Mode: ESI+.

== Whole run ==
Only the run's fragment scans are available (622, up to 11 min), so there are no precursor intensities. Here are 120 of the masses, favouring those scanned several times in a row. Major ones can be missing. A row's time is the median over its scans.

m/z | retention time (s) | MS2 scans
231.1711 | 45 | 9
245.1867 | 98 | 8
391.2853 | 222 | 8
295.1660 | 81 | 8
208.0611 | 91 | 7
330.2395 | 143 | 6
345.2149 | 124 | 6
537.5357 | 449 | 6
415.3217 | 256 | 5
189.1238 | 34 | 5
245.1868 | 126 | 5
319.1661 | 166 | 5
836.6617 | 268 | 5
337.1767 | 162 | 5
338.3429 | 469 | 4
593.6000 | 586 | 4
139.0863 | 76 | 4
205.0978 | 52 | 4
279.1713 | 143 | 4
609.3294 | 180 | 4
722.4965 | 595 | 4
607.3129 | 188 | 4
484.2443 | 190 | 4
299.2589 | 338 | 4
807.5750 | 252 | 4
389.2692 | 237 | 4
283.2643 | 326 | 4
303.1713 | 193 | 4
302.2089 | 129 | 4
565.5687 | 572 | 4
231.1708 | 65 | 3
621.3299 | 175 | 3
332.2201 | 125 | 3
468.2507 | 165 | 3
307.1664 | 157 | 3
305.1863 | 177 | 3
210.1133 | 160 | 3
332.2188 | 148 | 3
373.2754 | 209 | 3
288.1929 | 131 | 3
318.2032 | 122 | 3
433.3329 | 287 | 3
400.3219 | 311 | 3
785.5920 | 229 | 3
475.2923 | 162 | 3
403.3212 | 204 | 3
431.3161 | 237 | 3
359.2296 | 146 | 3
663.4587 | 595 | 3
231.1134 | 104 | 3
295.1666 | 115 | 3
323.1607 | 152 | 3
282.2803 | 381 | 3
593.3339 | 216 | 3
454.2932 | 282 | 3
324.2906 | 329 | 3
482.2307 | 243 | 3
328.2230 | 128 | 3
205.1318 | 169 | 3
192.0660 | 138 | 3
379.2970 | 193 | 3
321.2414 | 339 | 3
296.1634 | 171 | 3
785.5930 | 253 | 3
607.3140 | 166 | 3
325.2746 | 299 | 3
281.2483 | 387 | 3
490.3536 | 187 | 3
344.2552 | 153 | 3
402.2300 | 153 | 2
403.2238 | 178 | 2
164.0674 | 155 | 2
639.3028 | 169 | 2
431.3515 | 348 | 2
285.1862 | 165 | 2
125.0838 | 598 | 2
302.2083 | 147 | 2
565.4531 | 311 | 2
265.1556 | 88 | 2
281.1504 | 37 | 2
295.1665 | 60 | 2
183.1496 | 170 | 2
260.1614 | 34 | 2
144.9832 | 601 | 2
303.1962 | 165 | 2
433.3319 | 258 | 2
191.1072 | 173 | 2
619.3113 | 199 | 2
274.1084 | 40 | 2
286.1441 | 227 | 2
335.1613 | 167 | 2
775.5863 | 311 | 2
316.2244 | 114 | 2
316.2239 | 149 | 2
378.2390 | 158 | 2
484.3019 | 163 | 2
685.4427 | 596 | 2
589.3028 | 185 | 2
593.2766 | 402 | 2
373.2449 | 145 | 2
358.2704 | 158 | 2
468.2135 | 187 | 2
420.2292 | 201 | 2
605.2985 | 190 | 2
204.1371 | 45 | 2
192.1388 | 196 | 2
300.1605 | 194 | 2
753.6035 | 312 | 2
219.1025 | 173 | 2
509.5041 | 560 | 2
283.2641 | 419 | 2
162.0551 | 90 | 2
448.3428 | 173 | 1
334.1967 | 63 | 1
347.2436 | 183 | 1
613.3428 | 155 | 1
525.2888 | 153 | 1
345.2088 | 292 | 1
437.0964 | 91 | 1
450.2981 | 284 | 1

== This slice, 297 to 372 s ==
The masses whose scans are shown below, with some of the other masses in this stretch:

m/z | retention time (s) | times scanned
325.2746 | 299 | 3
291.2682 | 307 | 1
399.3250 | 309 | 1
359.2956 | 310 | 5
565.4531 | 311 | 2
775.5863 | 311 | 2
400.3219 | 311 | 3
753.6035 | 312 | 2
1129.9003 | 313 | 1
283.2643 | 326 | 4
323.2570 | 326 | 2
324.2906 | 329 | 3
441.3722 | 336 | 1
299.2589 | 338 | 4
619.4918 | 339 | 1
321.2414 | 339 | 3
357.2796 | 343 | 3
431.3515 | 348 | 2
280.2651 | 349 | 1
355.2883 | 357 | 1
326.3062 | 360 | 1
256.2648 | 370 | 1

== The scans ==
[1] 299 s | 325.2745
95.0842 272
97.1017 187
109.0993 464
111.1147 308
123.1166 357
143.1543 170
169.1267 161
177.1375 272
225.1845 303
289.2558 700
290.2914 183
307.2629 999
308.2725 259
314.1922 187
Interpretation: Composition C20H37O3+; not identified further.

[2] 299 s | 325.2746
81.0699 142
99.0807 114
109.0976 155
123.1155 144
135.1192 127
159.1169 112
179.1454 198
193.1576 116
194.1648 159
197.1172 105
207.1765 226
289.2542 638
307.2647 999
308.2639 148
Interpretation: Composition C20H37O3+; not identified further. (p = 0.94).
Peaks:
- 81.0699: C6H9+
- 99.0807: C6H11O+
- 159.1169: C12H15+
- 193.1576: C13H21O+ (loss of C7H16O2)
- 197.1172: C11H17O3+ (loss of C9H20)
- 289.2542: C20H33O+ (loss of 2 H2O)
- 307.2647: C20H35O2+ (loss of H2O)

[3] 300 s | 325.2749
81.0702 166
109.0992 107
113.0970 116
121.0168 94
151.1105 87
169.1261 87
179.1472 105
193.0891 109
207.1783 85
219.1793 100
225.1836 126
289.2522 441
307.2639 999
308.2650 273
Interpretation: Best ion formula, uncertain: C20H37O3+. (p = 0.80).
Peaks:
- 81.0702: C6H9+
- 113.0970: C7H13O+
- 151.1105: C10H15O+ (loss of C10H22O2)
- 225.1836: C14H25O2+ (loss of C6H12O)
- 289.2522: C20H33O+ (loss of 2 H2O)
- 307.2639: C20H35O2+ (loss of H2O)

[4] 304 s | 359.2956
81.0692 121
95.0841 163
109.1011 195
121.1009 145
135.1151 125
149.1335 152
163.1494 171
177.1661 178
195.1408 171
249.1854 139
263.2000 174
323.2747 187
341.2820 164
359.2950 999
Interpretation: Tentatively Lithocholic acid, CC(CCC(=O)O)C1CCC2C3CCC4CC(O)CCC4(C)C3CCC12C (C24H40O3, [M+H-H2O]+). (p = 0.51).
Peaks:
- 81.0692: C6H9+
- 109.1011: C8H13+
- 121.1009: C9H13+
- 249.1854: C16H25O2+ (loss of C8H14)
- 263.2000: C17H27O2+ (loss of C7H12)
- 323.2747: C24H35+ (loss of 2 H2O)
- 341.2820: C24H37O+ (loss of H2O)
- 359.2950: C24H39O2+ precursor
Candidates for C24H40O3 [M+H-H2O]+, with the chance of each:
- Lithocholic acid, CC(CCC(=O)O)C1CCC2C3CCC4CC(O)CCC4(C)C3CCC12C (0.51)
- CC(CCC(=O)O)C1CCC2C3CCC4(O)CCCCC4(C)C3CCC12C (0.04)
- CC(CCC(=O)O)C1CCC2C3CCC4CCCC(O)C4(C)C3CCC12C (0.04)
- other (0.41)

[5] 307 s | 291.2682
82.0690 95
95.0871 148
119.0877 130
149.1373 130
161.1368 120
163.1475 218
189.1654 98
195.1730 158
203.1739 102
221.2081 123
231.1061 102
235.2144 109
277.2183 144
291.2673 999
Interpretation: Composition C20H35O+; not identified further.

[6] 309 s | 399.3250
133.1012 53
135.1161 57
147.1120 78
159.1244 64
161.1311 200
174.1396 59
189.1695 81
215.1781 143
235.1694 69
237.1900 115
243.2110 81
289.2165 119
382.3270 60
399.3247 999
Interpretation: Best ion formula, uncertain: C27H43O2+.

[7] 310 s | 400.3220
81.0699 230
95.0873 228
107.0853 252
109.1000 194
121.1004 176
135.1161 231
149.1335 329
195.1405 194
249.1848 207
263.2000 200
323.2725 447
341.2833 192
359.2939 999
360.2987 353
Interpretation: Best ion formula, uncertain: C26H42NO2+. (p = 0.53).
Peaks:
- 81.0699: C6H9+
- 107.0853: C8H11+
- 109.1000: C8H13+
- 121.1004: C9H13+
- 135.1161: C10H15+
- 249.1848: C16H25O2+ (loss of C10H17N)
- 263.2000: C17H27O2+ (loss of C9H15N)
- 323.2725: C24H35+ (loss of C2H7NO2)
- 341.2833: C24H37O+ (loss of C2H5NO)
- 359.2939: C24H39O2+ (loss of C2H3N)

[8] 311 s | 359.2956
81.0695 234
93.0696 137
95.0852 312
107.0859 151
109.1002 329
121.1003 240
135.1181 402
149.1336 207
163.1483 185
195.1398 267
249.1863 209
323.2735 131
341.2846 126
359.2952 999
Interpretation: Tentatively Lithocholic acid, CC(CCC(=O)O)C1CCC2C3CCC4CC(O)CCC4(C)C3CCC12C (C24H40O3, [M+H-H2O]+). (p = 0.59). Class: Steroids and steroid derivatives.
Peaks:
- 81.0695: C6H9+
- 93.0696: C7H9+
- 95.0852: C7H11+
- 107.0859: C8H11+
- 109.1002: C8H13+
- 121.1003: C9H13+
- 163.1483: C12H19+ (loss of C12H20O2)
- 249.1863: C16H25O2+ (loss of C8H14)
- 323.2735: C24H35+ (loss of 2 H2O)
- 341.2846: C24H37O+ (loss of H2O)
- 359.2952: C24H39O2+ precursor
Candidates for C24H40O3 [M+H-H2O]+, with the chance of each:
- Lithocholic acid, CC(CCC(=O)O)C1CCC2C3CCC4CC(O)CCC4(C)C3CCC12C (0.59)
- CC(CCC(=O)O)C1CCC2C3CCC4CCCC(O)C4(C)C3CCC12C (0.04)
- 7alpha-Hydroxy-5beta-cholan-24-oic Acid, CC(CCC(=O)O)C1CCC2C3C(O)CC4CCCCC4(C)C3CCC12C (0.03)
- other (0.34)

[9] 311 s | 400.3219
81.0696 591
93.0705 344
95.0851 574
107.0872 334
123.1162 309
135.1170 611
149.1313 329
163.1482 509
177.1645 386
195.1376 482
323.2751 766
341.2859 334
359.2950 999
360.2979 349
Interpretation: Best ion formula, uncertain: C26H42NO2+. This scan alone may not settle the call. (p = 0.85).
Peaks:
- 81.0696: C6H9+
- 93.0705: C7H9+
- 95.0851: C7H11+
- 123.1162: C9H15+
- 135.1170: C10H15+
- 149.1313: C11H17+
- 163.1482: C12H19+
- 177.1645: C13H21+
- 195.1376: C12H19O2+
- 323.2751: C24H35+ (loss of C2H7NO2)
- 359.2950: C24H39O2+ (loss of C2H3N)

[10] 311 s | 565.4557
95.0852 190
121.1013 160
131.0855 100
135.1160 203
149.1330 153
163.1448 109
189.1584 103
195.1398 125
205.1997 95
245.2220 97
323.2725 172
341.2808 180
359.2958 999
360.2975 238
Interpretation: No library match. Formula candidates: C33H61N2O5+, score 0.14. Fragments with one fitting formula: 149.1330 C11H17+, 135.1160 C10H15+, 131.0855 C10H11+, 121.1013 C9H13+, 95.0852 C7H11+.

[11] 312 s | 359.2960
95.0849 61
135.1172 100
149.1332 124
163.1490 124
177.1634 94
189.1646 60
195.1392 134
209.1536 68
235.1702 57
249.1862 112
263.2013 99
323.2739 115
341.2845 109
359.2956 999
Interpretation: Composition C24H39O2+; not identified further. (p = 1.00). Class: Steroids and steroid derivatives.
Peaks:
- 95.0849: C7H11+
- 135.1172: C10H15+
- 149.1332: C11H17+
- 163.1490: C12H19+ (loss of C12H20O2)
- 177.1634: C13H21+ (loss of C11H18O2)
- 189.1646: C14H21+ (loss of C10H18O2)
- 209.1536: C13H21O2+ (loss of C11H18)
- 235.1702: C15H23O2+ (loss of C9H16)
- 249.1862: C16H25O2+ (loss of C8H14)
- 263.2013: C17H27O2+ (loss of C7H12)
- 323.2739: C24H35+ (loss of 2 H2O)
- 341.2845: C24H37O+ (loss of H2O)
- 359.2956: C24H39O2+ precursor

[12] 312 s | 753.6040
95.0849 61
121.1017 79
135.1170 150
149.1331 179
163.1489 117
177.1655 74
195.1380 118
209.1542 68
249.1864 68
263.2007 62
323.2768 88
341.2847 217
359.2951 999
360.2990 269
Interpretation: Comes out with scan 4, and together they fit one molecule, C24H40O3, as [M+H-H2O]+ there and [2M+H]+ here. So this ion is probably C48H81O6+.
Peaks:
- 95.0849: C7H11+
- 121.1017: C9H13+
- 135.1170: C10H15+
- 149.1331: C11H17+
- 163.1489: C12H19+
- 195.1380: C12H19O2+
- 209.1542: C13H21O2+
- 263.2007: C17H27O2+
- 341.2847: C24H37O+
- 359.2951: C24H39O2+

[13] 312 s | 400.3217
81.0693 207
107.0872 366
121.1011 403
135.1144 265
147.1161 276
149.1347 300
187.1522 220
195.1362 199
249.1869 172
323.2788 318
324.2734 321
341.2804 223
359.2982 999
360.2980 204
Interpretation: Best ion formula, uncertain: C26H42NO2+. This scan alone may not settle the call. Much of the strong signal is not assigned to this ion.

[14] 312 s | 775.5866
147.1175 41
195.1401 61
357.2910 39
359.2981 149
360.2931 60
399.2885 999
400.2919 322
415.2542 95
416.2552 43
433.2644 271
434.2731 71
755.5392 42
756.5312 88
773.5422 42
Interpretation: Elutes with scan 4, and the two masses fit one molecule, C24H40O3, as [M+H-H2O]+ there and [2M+Na]+ here. That would make the ion C48H80NaO6+.
Peaks:
- 147.1175: C11H15+

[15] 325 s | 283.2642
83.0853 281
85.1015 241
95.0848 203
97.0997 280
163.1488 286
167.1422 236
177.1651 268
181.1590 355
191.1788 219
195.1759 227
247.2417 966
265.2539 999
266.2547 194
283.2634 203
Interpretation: Composition C18H35O2+; not identified further. (p = 1.00).
Peaks:
- 83.0853: C6H11+
- 85.1015: C6H13+ (loss of C12H22O2)
- 95.0848: C7H11+ (loss of C11H24O2)
- 167.1422: C11H19O+ (loss of C7H16O)
- 181.1590: C12H21O+ (loss of C6H14O)
- 247.2417: C18H31+ (loss of 2 H2O)
- 265.2539: C18H33O+ (loss of H2O)
- 283.2634: C18H35O2+ precursor

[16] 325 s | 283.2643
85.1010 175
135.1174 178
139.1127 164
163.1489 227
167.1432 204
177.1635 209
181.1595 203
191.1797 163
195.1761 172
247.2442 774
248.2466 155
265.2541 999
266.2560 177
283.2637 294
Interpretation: Composition C18H35O2+; not identified further. (p = 1.00).
Peaks:
- 85.1010: C6H13+ (loss of C12H22O2)
- 135.1174: C10H15+
- 139.1127: C9H15O+ (loss of C9H20O)
- 167.1432: C11H19O+ (loss of C7H16O)
- 181.1595: C12H21O+ (loss of C6H14O)
- 265.2541: C18H33O+ (loss of H2O)
- 283.2637: C18H35O2+ precursor

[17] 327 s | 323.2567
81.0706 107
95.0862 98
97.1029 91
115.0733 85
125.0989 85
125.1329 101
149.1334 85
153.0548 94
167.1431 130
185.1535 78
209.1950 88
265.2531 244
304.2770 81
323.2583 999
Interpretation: Best ion formula, uncertain: C20H35O3+. This scan alone may not settle the call. (p = 0.83).
Peaks:
- 81.0706: C6H9+
- 95.0862: C7H11+
- 125.1329: C9H17+ (loss of C11H18O3)
- 149.1334: C11H17+ (loss of C9H18O3)
- 153.0548: C8H9O3+ (loss of C12H26)
- 167.1431: C11H19O+ (loss of C9H16O2)
- 185.1535: C11H21O2+ (loss of C9H14O)
- 265.2531: C18H33O+ (loss of C2H2O2)
- 323.2583: C20H35O3+ precursor
Candidates for C20H34O3 [M+H]+, with the chance of each:
- oxiren-2-yl (Z)-octadec-9-enoate, CCCCCCCCC=CCCCCCCCC(=O)OC1=CO1 (0.11)
- other (0.89)

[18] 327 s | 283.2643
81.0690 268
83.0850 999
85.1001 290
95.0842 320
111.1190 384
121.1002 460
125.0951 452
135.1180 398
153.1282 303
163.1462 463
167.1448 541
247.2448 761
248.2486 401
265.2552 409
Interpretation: Composition C18H35O2+; not identified further. This scan alone may not settle the call.

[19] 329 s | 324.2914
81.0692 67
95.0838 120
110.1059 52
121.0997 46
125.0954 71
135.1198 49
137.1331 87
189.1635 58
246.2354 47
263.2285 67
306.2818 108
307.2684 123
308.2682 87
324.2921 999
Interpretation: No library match. Formula: undetermined. Losses from the precursor: H2O to 306.2818. Fragments with one fitting formula: 137.1331 C10H17+, 81.0692 C6H9+.

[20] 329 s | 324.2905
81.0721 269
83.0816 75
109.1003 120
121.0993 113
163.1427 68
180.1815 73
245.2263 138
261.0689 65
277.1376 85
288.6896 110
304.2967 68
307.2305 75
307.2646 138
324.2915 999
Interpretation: Composition C20H38NO2+; not identified further.

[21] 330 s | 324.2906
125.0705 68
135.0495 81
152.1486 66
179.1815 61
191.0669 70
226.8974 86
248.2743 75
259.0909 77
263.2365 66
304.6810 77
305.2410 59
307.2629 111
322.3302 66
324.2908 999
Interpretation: Composition C20H38NO2+; not identified further.

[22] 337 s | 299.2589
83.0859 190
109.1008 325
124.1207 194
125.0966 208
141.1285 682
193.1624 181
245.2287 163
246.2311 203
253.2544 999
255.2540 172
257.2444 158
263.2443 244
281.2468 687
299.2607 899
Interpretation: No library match. Formula: undetermined. Losses from the precursor: H2O to 281.2468, CH2O2 to 253.2544. Fragments with one fitting formula: 125.0966 C8H13O+, 109.1008 C8H13+, 83.0859 C6H11+.

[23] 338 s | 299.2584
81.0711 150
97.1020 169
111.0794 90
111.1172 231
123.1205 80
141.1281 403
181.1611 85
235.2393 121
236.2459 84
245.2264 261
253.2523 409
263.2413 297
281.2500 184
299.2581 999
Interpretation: C18H35O3+; most likely C18H34O3 as [M+H]+. No structure assigned. (p = 0.83).
Peaks:
- 97.1020: C7H13+
- 111.0794: C7H11O+ (loss of C11H24O2)
- 111.1172: C8H15+ (loss of C10H20O3)
- 141.1281: C9H17O+ (loss of C9H18O2)
- 245.2264: C18H29+ (loss of 3 H2O)
- 253.2523: C17H33O+ (loss of CH2O2)
- 299.2581: C18H35O3+ precursor
Candidates for C18H34O3 [M+H]+, with the chance of each:
- 10-Oxooctadecanoic acid, CCCCCCCCC(=O)CCCCCCCCC(=O)O (0.25)
- FA 18:1+1O, CCCCCCCCC1OC1CCCCCCCC(=O)O (0.05)
- other (0.70)

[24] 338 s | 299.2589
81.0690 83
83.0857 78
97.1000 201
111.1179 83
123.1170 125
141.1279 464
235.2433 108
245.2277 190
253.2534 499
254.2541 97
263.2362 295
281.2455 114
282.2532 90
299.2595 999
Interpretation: Composition C18H35O3+; not identified further. (p = 1.00).
Peaks:
- 81.0690: C6H9+
- 83.0857: C6H11+
- 97.1000: C7H13+
- 123.1170: C9H15+ (loss of C9H20O3)
- 141.1279: C9H17O+ (loss of C9H18O2)
- 235.2433: C17H31+ (loss of CH2O2 + H2O)
- 245.2277: C18H29+ (loss of 3 H2O)
- 253.2534: C17H33O+ (loss of CH2O2)
- 263.2362: C18H31O+ (loss of 2 H2O)
- 281.2455: C18H33O2+ (loss of H2O)
- 299.2595: C18H35O3+ precursor

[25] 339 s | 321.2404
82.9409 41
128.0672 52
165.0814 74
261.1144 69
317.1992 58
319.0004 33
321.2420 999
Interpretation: Elutes with scan 23, and the two masses fit one molecule, C18H34O3, as [M+H]+ there and [M+Na]+ here. The ion is then C18H34NaO3+.

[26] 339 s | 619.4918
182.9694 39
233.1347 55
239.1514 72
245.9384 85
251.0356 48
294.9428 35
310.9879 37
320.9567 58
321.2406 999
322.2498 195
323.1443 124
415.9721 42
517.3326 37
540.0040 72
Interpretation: Comes out with scan 23, and together they fit one molecule, C18H34O3, as [M+H]+ there and [2M+Na]+ here. The ion is then C36H68NaO6+.

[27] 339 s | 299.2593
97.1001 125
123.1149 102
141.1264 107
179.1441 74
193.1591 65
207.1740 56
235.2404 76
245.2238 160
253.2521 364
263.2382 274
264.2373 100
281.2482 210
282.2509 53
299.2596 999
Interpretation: Composition C18H35O3+; not identified further. This scan alone may not settle the call. (p = 0.98).
Peaks:
- 97.1001: C7H13+
- 141.1264: C9H17O+ (loss of C9H18O2)
- 235.2404: C17H31+ (loss of CH2O2 + H2O)
- 253.2521: C17H33O+ (loss of CH2O2)
- 263.2382: C18H31O+ (loss of 2 H2O)
- 281.2482: C18H33O2+ (loss of H2O)
- 299.2596: C18H35O3+ precursor

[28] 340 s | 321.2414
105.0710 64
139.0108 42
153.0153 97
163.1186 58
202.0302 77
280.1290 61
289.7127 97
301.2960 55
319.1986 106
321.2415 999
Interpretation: Comes out with scan 23, and the two masses fit one molecule, C18H34O3, as [M+H]+ there and [M+Na]+ here. So this ion is probably C18H34NaO3+.

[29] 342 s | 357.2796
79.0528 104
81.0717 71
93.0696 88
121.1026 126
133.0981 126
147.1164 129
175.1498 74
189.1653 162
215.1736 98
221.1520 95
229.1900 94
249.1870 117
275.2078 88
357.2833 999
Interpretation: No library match. Formula: undetermined. Fragments with one fitting formula: 147.1164 C11H15+, 93.0696 C7H9+.

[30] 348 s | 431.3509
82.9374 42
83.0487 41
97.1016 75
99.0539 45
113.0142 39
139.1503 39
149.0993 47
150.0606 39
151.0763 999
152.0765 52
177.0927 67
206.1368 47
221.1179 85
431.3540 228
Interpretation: Best ion formula, uncertain: C28H47O3+. (p = 0.55).
Peaks:
- 83.0487: C5H7O+
- 97.1016: C7H13+
- 151.0763: C9H11O2+
- 221.1179: C13H17O3+
- 431.3540: C28H47O3+ precursor

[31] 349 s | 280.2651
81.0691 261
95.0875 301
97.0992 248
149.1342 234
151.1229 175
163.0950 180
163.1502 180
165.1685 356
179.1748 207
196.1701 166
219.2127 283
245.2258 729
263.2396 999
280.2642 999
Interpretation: Best ion formula, uncertain: C18H34NO+.

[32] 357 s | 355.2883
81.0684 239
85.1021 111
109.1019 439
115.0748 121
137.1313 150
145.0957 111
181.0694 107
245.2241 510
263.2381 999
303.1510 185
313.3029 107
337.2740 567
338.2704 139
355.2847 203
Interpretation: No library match. Formula: undetermined. Fragments with one fitting formula: 109.1019 C8H13+, 85.1021 C6H13+.

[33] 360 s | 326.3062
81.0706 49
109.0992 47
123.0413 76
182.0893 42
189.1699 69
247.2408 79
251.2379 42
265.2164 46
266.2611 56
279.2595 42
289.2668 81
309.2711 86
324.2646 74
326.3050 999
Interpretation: Composition C20H40NO2+; not identified further.

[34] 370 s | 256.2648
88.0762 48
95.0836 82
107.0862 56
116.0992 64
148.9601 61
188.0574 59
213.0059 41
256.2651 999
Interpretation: Best ion formula, uncertain: C16H34NO+. This scan alone may not settle the call.

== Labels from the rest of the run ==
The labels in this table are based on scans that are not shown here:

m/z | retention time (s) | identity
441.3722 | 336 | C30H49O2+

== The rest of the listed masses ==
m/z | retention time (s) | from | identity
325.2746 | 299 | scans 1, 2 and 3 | probably C20H37O3+
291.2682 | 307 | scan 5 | probably C20H35O+
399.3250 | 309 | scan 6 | tentatively C27H43O2+
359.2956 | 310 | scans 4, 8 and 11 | tentatively Lithocholic acid, C24H40O3 [M+H-H2O]+
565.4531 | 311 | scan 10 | unassigned
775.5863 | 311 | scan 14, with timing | probably [2M+Na]+ of the molecule that gives 359.2956 (tentatively Lithocholic acid)
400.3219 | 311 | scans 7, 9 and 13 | tentatively C26H42NO2+
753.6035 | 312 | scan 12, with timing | probably [2M+H]+ of the molecule that gives 359.2956 (tentatively Lithocholic acid)
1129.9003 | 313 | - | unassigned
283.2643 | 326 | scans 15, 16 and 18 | C18H35O2+
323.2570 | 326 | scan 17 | tentatively C20H35O3+
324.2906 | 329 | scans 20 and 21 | probably C20H38NO2+
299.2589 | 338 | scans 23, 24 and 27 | probably C18H34O3 [M+H]+
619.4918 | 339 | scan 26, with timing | probably [2M+Na]+ of the molecule that gives 299.2589 (C18H34O3)
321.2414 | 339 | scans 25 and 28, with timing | probably [M+Na]+ of the molecule that gives 299.2589 (C18H34O3)
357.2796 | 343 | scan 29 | unassigned
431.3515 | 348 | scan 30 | tentatively C28H47O3+
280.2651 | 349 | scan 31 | tentatively C18H34NO+
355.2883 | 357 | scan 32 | unassigned
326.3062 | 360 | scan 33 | probably C20H40NO2+
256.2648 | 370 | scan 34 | tentatively C16H34NO+

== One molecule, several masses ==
- At 310 s, 3 masses probably come from one molecule, tentatively Lithocholic acid (C24H40O3): 359.2956 [M+H-H2O]+, 753.6035 [2M+H]+ and 775.5863 [2M+Na]+.
- At 338 s, 3 masses probably come from one molecule, C18H34O3: 299.2589 [M+H]+, 321.2414 [M+Na]+ and 619.4918 [2M+Na]+.